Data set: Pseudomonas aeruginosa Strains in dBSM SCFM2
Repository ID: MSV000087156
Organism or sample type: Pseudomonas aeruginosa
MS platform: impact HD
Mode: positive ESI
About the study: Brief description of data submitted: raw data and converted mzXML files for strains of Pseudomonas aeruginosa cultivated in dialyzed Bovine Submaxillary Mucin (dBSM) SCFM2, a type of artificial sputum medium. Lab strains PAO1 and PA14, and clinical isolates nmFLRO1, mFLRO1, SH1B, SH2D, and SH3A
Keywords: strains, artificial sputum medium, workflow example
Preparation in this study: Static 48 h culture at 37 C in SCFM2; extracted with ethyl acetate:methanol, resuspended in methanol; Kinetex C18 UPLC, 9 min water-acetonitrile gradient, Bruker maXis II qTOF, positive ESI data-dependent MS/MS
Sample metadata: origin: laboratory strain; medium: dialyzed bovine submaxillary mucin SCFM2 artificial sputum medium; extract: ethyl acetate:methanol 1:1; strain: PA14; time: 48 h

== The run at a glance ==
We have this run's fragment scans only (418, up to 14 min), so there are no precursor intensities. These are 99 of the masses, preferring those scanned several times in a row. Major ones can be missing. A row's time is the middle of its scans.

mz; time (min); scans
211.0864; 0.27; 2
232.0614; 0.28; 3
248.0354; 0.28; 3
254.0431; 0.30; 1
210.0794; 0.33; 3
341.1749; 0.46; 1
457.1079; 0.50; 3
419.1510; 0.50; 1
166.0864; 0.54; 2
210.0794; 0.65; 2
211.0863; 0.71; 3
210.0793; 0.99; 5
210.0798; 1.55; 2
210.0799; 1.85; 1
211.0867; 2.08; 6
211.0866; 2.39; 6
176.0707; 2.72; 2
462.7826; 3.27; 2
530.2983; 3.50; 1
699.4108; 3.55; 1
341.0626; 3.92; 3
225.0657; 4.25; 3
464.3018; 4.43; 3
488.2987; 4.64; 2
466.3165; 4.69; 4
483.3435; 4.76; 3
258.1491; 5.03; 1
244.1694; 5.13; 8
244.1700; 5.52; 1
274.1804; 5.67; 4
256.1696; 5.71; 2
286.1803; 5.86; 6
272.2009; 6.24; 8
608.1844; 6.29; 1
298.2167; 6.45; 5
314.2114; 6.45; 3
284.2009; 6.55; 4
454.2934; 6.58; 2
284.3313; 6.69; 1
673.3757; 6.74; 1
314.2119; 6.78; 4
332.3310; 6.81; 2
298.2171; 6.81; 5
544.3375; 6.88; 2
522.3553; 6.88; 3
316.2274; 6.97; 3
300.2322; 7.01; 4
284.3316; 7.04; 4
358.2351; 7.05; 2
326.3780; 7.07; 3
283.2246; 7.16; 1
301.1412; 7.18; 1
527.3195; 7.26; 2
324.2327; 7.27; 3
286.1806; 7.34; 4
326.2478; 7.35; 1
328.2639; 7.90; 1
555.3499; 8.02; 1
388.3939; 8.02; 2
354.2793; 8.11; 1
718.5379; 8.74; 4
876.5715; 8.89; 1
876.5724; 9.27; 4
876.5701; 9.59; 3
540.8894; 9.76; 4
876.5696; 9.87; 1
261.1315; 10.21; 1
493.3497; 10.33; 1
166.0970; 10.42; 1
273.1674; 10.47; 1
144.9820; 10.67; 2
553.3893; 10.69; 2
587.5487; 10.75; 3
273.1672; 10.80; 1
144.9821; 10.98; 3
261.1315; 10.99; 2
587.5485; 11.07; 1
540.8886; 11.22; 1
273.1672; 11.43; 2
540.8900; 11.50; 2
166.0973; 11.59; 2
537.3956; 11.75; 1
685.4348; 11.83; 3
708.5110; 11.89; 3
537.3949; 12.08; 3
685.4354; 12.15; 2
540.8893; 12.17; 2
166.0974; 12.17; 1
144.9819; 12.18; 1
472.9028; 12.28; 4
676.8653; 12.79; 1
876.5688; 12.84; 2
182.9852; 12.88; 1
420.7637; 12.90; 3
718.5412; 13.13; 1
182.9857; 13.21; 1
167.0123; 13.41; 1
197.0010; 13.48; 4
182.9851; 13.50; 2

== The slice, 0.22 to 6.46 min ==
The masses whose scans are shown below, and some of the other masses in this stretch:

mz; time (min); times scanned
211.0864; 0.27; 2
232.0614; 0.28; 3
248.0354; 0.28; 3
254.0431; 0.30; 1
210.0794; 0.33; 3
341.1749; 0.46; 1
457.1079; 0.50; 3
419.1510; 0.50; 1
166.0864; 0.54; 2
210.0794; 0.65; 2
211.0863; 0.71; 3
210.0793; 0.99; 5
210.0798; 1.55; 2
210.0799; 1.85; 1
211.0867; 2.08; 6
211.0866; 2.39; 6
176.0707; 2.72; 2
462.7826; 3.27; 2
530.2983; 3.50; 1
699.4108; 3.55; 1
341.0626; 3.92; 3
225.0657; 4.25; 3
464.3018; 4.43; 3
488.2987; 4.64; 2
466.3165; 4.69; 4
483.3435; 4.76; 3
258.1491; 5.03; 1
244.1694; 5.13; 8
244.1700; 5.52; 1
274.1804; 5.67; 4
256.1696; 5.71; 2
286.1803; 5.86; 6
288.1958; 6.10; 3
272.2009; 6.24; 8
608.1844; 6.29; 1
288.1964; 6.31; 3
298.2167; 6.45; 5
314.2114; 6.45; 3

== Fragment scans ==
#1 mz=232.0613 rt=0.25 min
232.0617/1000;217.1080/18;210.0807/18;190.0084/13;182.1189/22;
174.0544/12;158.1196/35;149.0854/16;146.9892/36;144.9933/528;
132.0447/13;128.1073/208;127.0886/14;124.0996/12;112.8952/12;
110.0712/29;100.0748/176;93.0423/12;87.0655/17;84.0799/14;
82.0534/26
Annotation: [M+Na]+ of C7H15NO4S, probably 3[N-Morpholino]propane sulfonic acid, O=S(=O)(O)CCCN1CCOCC1. This scan alone may not settle the call. Estimated probability 0.87.
Candidates for C7H15NO4S [M+Na]+, with the chance of each:
- 3[N-Morpholino]propane sulfonic acid, O=S(=O)(O)CCCN1CCOCC1 87%
- other 13%
Peak formulas, by exact mass:
- 100.0748 C5H10NO+ methylene-morpholinium
- 128.1073 C7H14NO+ (*CCCN1CCOCC1)
- 144.9933 C3H6NaO3S+ (C4H9NO lost)
- 232.0617 C7H15NNaO4S+ precursor

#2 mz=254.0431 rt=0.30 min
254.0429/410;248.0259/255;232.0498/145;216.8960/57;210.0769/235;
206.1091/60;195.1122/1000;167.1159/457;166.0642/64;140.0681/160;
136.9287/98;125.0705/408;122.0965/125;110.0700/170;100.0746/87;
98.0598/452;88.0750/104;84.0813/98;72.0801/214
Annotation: Comes out with scan 1, and together they fit one molecule, C7H15NO4S, as [M+Na]+ there and [M+2Na-H]+ here. Without that clue: Small ions: 125.0705 C6H9N2O+, 98.0598 C5H8NO+, 88.0750 C4H10NO+, 72.0801 C4H10N+.

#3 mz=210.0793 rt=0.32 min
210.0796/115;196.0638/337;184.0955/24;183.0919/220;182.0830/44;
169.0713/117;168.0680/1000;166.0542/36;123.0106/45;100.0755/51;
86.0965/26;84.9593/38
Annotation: Elutes with scan 1, and together they fit one molecule, C7H15NO4S, as [M+Na]+ there and [M+H]+ here. Best structure, with high confidence: 3[N-Morpholino]propane sulfonic acid, O=S(=O)(O)CCCN1CCOCC1 (C7H15NO4S, [M+H]+). Estimated probability 0.96. Class: Oxazinanes.
Candidates for C7H15NO4S [M+H]+, with the chance of each:
- 3[N-Morpholino]propane sulfonic acid, O=S(=O)(O)CCCN1CCOCC1 96%
- other 4%
Peak formulas, by exact mass:
- 100.0755 C5H10NO+ methylene-morpholinium
- 123.0106 C3H7O3S+ (C4H9NO lost)
- 168.0680 C5H14NO3S+ (C2H2O lost)
- 196.0638 C6H14NO4S+ (CH2 lost)
- 210.0796 C7H16NO4S+ precursor

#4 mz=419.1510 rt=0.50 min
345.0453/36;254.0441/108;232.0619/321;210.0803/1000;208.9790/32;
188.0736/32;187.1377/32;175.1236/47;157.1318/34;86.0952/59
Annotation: Tentative composition C14H31N2O8S2+. Another ion of the same compound would help confirm this.

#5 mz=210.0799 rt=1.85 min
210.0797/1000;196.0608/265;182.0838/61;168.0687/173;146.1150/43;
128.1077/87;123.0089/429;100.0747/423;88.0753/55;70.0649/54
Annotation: The ion is C7H16NO4S+. Estimated probability 0.96. Class: Oxazinanes. This scan alone may not settle the call.
Peak formulas, by exact mass:
- 70.0649 C4H8N+ (C3H8O4S lost)
- 88.0753 C4H10NO+ (C3H6O3S lost)
- 100.0747 C5H10NO+ (C2H6O3S lost)
- 128.1077 C7H14NO+ (H2O3S lost)
- 168.0687 C5H14NO3S+ (C2H2O lost)
- 182.0838 C6H16NO3S+ (CO lost)
- 210.0797 C7H16NO4S+ precursor

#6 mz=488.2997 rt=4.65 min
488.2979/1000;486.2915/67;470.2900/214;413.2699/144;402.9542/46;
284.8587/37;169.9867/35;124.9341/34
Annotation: Tentative composition C28H42NO6+. This scan alone may not settle the call.

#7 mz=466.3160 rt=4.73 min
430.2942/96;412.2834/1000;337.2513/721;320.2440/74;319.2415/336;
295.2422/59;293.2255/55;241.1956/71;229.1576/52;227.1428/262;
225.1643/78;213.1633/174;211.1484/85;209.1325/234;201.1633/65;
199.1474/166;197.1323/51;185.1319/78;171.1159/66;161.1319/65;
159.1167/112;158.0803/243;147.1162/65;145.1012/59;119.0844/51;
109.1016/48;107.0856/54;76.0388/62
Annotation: Putatively glycocholic acid (C26H43NO6, [M+H]+): CC(CCC(=O)NCC(=O)O)C1CCC2C3C(O)CC4CC(O)CCC4(C)C3CC(O)C12C. Class: Steroids and steroid derivatives.
Peak formulas, by exact mass:
- 76.0388 C2H6NO2+
- 107.0856 C8H11+
- 119.0844 C9H11+
- 145.1012 C11H13+
- 147.1162 C11H15+
- 158.0803 C7H12NO3+ (*C(C)CCC(=O)NCC(=O)O)
- 159.1167 C12H15+
- 161.1319 C12H17+
- 171.1159 C13H15+
- 185.1319 C14H17+
- 197.1323 C15H17+
- 199.1474 C15H19+
- 201.1633 C15H21+
- 209.1325 C16H17+
- 211.1484 C16H19+
- 213.1633 C16H21+
- 225.1643 C17H21+
- 227.1428 C16H19O+
- 229.1576 C16H21O+
- 241.1956 C18H25+
- 319.2415 C24H31+
- 337.2513 C24H33O+
- 412.2834 C26H38NO3+ (3 H2O lost)
- 430.2942 C26H40NO4+ (2 H2O lost)

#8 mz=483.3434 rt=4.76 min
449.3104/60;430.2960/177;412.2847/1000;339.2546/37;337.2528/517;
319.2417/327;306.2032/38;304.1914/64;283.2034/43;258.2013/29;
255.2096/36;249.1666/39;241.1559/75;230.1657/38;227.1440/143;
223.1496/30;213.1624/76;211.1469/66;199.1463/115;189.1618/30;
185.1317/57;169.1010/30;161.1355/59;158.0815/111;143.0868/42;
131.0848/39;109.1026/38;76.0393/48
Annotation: Comes out with scan 7, and together they fit one molecule, C26H43NO6, as [M+H]+ there and [M+NH4]+ here. Tentatively glycocholic acid, CC(CCC(=O)NCC(=O)O)C1CCC2C3C(O)CC4CC(O)CCC4(C)C3CC(O)C12C (C26H43NO6, [M+NH4]+). Estimated probability 0.66. Class: Steroids and steroid derivatives.
Candidates for C26H43NO6 [M+NH4]+, with the chance of each:
- glycocholic acid, CC(CCC(=O)NCC(=O)O)C1CCC2C3C(O)CC4CC(O)CCC4(C)C3CC(O)C12C 66%
- glycohyocholic acid, CC(CCC(=O)NCC(=O)O)C1CCC2C3C(O)C(O)C4CC(O)CCC4(C)C3CCC12C 5%
- other 29%
Peak formulas, by exact mass:
- 76.0393 C2H6NO2+
- 158.0815 C7H12NO3+
- 185.1317 C14H17+
- 211.1469 C16H19+
- 319.2417 C24H31+
- 337.2528 C24H33O+
- 412.2847 C26H38NO3+
- 430.2960 C26H40NO4+ (2 H2O + NH3 lost)

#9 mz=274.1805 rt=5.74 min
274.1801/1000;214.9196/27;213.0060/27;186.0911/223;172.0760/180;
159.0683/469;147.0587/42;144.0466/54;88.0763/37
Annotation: Ion C17H24NO2+, likely [M+H]+ of C17H23NO2; structure open. Estimated probability 0.92. Class: Quinolines and derivatives.
Candidates for C17H23NO2 [M+H]+, with the chance of each:
- 2-n-octyl-4-hydroxyquinoline N-oxide, CCCCCCCCc1cc(O)c2ccccc2[n+]1[O-] 48%
- 2-heptyl-1-methoxy-4(1H)-quinolinone, CCCCCCCc1cc(=O)c2ccccc2n1OC 5%
- other 47%
Peak formulas, by exact mass:
- 88.0763 C4H10NO+ (C13H14O lost)
- 159.0683 C10H9NO+•
- 172.0760 C11H10NO+ (C6H14O lost)
- 186.0911 C12H12NO+ (C5H12O lost)
- 274.1801 C17H24NO2+ precursor

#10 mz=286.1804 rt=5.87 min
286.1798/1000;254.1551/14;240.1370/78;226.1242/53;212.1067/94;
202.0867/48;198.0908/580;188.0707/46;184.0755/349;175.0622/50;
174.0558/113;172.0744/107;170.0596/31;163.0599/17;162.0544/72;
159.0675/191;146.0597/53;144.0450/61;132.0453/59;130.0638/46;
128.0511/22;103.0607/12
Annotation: Level 3: C18H23NO2 | [M+H]+ | CCCCCC=CCc1c(C)c(O)c2ccccc2[n+]1[O-] or isomer.
Peak formulas, by exact mass:
- 144.0450 C9H6NO+ (C9H18O lost)
- 146.0597 C9H8NO+ (C9H16O lost)
- 159.0675 C10H9NO+•
- 162.0544 C9H8NO2+ (C9H16 lost)
- 172.0744 C11H10NO+ (C7H14O lost)
- 184.0755 C12H10NO+ (C6H14O lost)
- 188.0707 C11H10NO2+ (C7H14 lost)
- 198.0908 C13H12NO+ (C5H12O lost)
- 202.0867 C12H12NO2+ (C6H12 lost)
- 212.1067 C14H14NO+ (C4H10O lost)
- 240.1370 C16H18NO+ (C2H6O lost)
- 286.1798 C18H24NO2+ precursor

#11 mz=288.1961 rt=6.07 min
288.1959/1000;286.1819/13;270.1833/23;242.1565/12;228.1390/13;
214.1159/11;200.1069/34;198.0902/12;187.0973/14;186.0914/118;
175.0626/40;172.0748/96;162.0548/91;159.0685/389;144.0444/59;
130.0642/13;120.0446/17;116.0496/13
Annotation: The ion is C18H26NO2+. Estimated probability 1.00. Class: Quinolines and derivatives.
Peak formulas, by exact mass:
- 120.0446 C7H6NO+ (C11H20O lost)
- 144.0444 C9H6NO+ (C9H20O lost)
- 159.0685 C10H9NO+•
- 162.0548 C9H8NO2+ (C9H18 lost)
- 172.0748 C11H10NO+ (C7H16O lost)
- 175.0626 C10H9NO2+•
- 186.0914 C12H12NO+ (C6H14O lost)
- 200.1069 C13H14NO+ (C5H12O lost)
- 288.1959 C18H26NO2+ precursor

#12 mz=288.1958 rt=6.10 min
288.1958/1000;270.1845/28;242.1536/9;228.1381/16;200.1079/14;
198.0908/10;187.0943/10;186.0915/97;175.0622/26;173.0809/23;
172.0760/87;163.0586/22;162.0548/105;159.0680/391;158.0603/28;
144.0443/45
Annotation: Level 3: related to the [M+H]+ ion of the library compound, CCCCCCCCCc1c(C)c(O)c2ccccc2[n+]1[O-], with -CH2 (-14.0157 Da). Likely C18H25NO2, observed as [M+H]+. Reads as one CH2 fewer (demethylated form or lower homolog). Treat the relationship as a lead only.
Peak formulas, by exact mass:
- 144.0443 C9H6NO+ (C9H20O lost)
- 158.0603 C10H8NO+ (C8H18O lost)
- 159.0680 C10H9NO+•
- 162.0548 C9H8NO2+ (C9H18 lost)
- 172.0760 C11H10NO+ (C7H16O lost)
- 186.0915 C12H12NO+ (C6H14O lost)
- 228.1381 C15H18NO+ (C3H8O lost)
- 242.1536 C16H20NO+ (C2H6O lost)
- 270.1845 C18H24NO+ (H2O lost)
- 288.1958 C18H26NO2+ precursor

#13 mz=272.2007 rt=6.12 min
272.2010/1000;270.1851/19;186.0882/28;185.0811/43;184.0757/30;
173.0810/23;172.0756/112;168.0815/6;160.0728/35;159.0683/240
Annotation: Tentatively 2-Nonylquinolin-4(1h)-One, CCCCCCCCCc1cc(=O)c2ccccc2[nH]1 (C18H25NO, [M+H]+). Estimated probability 0.65. Class: Quinolines and derivatives.
Candidates for C18H25NO [M+H]+, with the chance of each:
- 2-Nonylquinolin-4(1h)-One, CCCCCCCCCc1cc(=O)c2ccccc2[nH]1 65%
- 3-methyl-2-octyl-1H-quinolin-4-one, CCCCCCCCc1[nH]c2ccccc2c(=O)c1C 4%
- other 31%
Peak formulas, by exact mass:
- 159.0683 C10H9NO+•
- 172.0756 C11H10NO+ (C7H16 lost)
- 272.2010 C18H26NO+ precursor

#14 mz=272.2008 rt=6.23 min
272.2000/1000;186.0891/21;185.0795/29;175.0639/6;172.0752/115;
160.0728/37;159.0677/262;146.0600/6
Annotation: Tentatively 2-Nonylquinolin-4(1h)-One, CCCCCCCCCc1cc(=O)c2ccccc2[nH]1 (C18H25NO, [M+H]+). Estimated probability 0.63. Class: Quinolines and derivatives.
Candidates for C18H25NO [M+H]+, with the chance of each:
- 2-Nonylquinolin-4(1h)-One, CCCCCCCCCc1cc(=O)c2ccccc2[nH]1 63%
- 3-methyl-2-octyl-1H-quinolin-4-one, CCCCCCCCc1[nH]c2ccccc2c(=O)c1C 4%
- other 33%
Peak formulas, by exact mass:
- 159.0677 C10H9NO+•
- 172.0752 C11H10NO+ (C7H16 lost)
- 272.2000 C18H26NO+ precursor

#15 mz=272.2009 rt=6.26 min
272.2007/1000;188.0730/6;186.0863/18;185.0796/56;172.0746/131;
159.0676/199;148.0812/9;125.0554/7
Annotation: Tentatively 2-Nonylquinolin-4(1h)-One, CCCCCCCCCc1cc(=O)c2ccccc2[nH]1 (C18H25NO, [M+H]+). Estimated probability 0.62. Class: Quinolines and derivatives.
Candidates for C18H25NO [M+H]+, with the chance of each:
- 2-Nonylquinolin-4(1h)-One, CCCCCCCCCc1cc(=O)c2ccccc2[nH]1 62%
- 3-methyl-2-octyl-1H-quinolin-4-one, CCCCCCCCc1[nH]c2ccccc2c(=O)c1C 4%
- other 34%
Peak formulas, by exact mass:
- 159.0676 C10H9NO+•
- 172.0746 C11H10NO+ (C7H16 lost)
- 272.2007 C18H26NO+ precursor

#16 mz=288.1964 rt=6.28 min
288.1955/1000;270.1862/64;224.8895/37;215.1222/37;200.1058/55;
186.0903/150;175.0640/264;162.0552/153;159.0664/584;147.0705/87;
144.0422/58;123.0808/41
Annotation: Tentative composition C18H26NO2+. This scan alone may not settle the call.

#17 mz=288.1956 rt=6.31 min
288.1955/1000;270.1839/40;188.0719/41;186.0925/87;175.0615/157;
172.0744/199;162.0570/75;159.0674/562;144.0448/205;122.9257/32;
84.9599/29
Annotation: The ion is C18H26NO2+. Estimated probability 0.98. Class: Quinolines and derivatives. This scan alone may not settle the call.
Peak formulas, by exact mass:
- 144.0448 C9H6NO+ (C9H20O lost)
- 159.0674 C10H9NO+•
- 270.1839 C18H24NO+ (H2O lost)
- 288.1955 C18H26NO2+ precursor

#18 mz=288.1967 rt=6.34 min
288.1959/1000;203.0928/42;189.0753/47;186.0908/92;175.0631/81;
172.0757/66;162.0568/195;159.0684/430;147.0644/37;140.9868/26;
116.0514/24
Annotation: The ion is C18H26NO2+. Estimated probability 1.00. Class: Quinolines and derivatives.
Peak formulas, by exact mass:
- 159.0684 C10H9NO+•
- 172.0757 C11H10NO+ (C7H16O lost)
- 175.0631 C10H9NO2+•
- 186.0908 C12H12NO+ (C6H14O lost)
- 288.1959 C18H26NO2+ precursor

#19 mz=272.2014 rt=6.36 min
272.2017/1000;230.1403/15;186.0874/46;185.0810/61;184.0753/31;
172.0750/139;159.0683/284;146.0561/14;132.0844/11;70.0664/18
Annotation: Tentatively 2-Nonylquinolin-4(1h)-One, CCCCCCCCCc1cc(=O)c2ccccc2[nH]1 (C18H25NO, [M+H]+). Estimated probability 0.62. Class: Quinolines and derivatives.
Candidates for C18H25NO [M+H]+, with the chance of each:
- 2-Nonylquinolin-4(1h)-One, CCCCCCCCCc1cc(=O)c2ccccc2[nH]1 62%
- 3-methyl-2-octyl-1H-quinolin-4-one, CCCCCCCCc1[nH]c2ccccc2c(=O)c1C 4%
- other 34%
Peak formulas, by exact mass:
- 159.0683 C10H9NO+•
- 172.0750 C11H10NO+ (C7H16 lost)
- 272.2017 C18H26NO+ precursor

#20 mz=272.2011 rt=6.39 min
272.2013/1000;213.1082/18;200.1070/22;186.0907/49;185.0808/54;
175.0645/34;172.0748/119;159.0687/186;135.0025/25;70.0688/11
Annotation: The ion is C18H26NO+. This scan alone may not settle the call.

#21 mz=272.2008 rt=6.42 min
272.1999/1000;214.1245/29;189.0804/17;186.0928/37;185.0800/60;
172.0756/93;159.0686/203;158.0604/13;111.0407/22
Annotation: The ion is C18H26NO+. This scan alone may not settle the call.

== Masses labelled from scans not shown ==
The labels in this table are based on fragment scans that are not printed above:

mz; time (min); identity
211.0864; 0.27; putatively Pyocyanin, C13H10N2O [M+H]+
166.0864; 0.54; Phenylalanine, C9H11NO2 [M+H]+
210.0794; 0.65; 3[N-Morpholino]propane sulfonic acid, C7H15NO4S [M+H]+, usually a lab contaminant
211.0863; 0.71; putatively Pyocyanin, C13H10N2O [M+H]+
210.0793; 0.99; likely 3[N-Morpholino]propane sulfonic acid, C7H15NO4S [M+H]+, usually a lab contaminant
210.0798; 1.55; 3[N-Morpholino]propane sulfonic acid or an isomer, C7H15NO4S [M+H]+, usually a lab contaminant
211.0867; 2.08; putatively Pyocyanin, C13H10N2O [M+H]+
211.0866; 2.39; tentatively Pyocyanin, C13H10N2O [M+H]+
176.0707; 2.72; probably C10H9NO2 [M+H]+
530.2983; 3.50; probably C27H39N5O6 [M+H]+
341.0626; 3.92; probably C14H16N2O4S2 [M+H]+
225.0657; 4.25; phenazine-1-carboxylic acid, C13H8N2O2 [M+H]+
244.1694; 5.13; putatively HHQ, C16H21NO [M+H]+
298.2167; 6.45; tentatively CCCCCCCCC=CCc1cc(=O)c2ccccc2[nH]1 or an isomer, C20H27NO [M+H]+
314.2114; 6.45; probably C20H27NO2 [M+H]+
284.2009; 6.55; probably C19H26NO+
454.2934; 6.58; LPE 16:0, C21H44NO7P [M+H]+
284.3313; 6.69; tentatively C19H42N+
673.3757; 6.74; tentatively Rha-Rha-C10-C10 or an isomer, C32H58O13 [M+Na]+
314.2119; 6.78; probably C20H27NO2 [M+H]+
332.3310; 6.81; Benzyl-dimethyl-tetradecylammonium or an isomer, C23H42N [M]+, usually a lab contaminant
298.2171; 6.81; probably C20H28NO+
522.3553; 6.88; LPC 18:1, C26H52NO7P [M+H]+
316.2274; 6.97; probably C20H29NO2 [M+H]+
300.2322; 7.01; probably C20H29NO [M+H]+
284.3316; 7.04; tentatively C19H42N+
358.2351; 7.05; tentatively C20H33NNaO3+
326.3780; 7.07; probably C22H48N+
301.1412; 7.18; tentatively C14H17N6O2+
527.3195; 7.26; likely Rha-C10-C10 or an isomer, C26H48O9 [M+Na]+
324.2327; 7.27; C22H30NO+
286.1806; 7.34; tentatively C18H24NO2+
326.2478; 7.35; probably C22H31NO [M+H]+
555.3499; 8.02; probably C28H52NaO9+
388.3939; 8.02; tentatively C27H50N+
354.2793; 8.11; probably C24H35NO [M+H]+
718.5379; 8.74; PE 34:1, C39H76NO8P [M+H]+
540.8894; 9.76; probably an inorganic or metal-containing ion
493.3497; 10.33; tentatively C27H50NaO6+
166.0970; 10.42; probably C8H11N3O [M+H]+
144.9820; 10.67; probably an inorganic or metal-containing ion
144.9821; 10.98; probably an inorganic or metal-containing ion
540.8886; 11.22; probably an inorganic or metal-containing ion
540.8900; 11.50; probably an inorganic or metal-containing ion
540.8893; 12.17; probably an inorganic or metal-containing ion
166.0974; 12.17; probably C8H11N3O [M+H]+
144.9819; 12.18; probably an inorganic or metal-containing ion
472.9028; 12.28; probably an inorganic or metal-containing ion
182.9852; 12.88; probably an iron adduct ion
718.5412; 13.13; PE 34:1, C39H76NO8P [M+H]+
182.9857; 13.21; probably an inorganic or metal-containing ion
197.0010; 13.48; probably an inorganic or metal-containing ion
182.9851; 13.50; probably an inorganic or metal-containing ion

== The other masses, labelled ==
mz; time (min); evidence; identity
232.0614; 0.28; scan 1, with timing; probably [M+Na]+ of the molecule that gives 210.0794 (3[N-Morpholino]propane sulfonic acid), usually a lab contaminant
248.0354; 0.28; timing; probably [M+K]+ of the molecule that gives 210.0794 (3[N-Morpholino]propane sulfonic acid), usually a lab contaminant
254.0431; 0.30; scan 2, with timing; probably [M+2Na-H]+ of the molecule that gives 210.0794 (3[N-Morpholino]propane sulfonic acid), usually a lab contaminant
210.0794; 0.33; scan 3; 3[N-Morpholino]propane sulfonic acid, C7H15NO4S [M+H]+, usually a lab contaminant
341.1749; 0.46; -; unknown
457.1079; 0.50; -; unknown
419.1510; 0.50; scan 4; tentatively C14H31N2O8S2+
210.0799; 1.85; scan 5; probably C7H16NO4S+
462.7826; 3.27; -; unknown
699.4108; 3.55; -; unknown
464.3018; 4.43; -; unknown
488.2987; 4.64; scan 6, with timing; tentatively C28H42NO6+, though it may just be [M+Na]+ of the molecule that gives 466.3165 (putatively glycocholic acid)
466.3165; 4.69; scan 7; putatively glycocholic acid, C26H43NO6 [M+H]+
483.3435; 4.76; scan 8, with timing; probably [M+NH4]+ of the molecule that gives 466.3165 (putatively glycocholic acid)
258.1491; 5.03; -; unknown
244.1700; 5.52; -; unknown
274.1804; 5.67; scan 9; probably C17H23NO2 [M+H]+
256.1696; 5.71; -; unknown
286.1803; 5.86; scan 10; tentatively CCCCCC=CCc1c(C)c(O)c2ccccc2[n+]1[O-] or an isomer, C18H23NO2 [M+H]+
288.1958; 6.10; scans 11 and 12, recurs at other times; probably C18H25NO2 [M+H]+ (perhaps background, or a peak's tail)
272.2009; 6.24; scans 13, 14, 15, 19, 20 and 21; tentatively 2-Nonylquinolin-4(1h)-One, C18H25NO [M+H]+
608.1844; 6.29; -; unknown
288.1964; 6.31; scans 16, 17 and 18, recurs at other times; tentatively C18H26NO2+ (perhaps background, or a peak's tail)
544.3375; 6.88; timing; probably [M+Na]+ of the molecule that gives 522.3553 (LPC 18:1)
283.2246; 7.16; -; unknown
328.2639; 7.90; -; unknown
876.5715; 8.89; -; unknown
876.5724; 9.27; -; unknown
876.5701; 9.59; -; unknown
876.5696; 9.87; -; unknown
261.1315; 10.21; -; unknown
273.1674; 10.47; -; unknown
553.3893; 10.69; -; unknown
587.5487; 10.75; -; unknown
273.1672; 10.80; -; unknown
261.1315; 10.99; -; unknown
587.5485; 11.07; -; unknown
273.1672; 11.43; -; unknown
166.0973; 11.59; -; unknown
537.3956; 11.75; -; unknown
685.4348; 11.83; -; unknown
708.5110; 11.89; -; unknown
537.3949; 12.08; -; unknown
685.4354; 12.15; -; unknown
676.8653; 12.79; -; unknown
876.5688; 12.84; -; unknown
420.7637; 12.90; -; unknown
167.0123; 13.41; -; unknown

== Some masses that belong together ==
- At 0.33 min, 4 masses probably come from one molecule, 3[N-Morpholino]propane sulfonic acid (C7H15NO4S), usually a lab contaminant: 210.0794 [M+H]+, 232.0614 [M+Na]+, 248.0354 [M+K]+ and 254.0431 [M+2Na-H]+.
- At 4.69 min, 2 masses probably come from one molecule, putatively glycocholic acid (C26H43NO6): 466.3165 [M+H]+ and 483.3435 [M+NH4]+.
- At 6.88 min, 2 masses probably come from one molecule, LPC 18:1 (C26H52NO7P): 522.3553 [M+H]+ and 544.3375 [M+Na]+.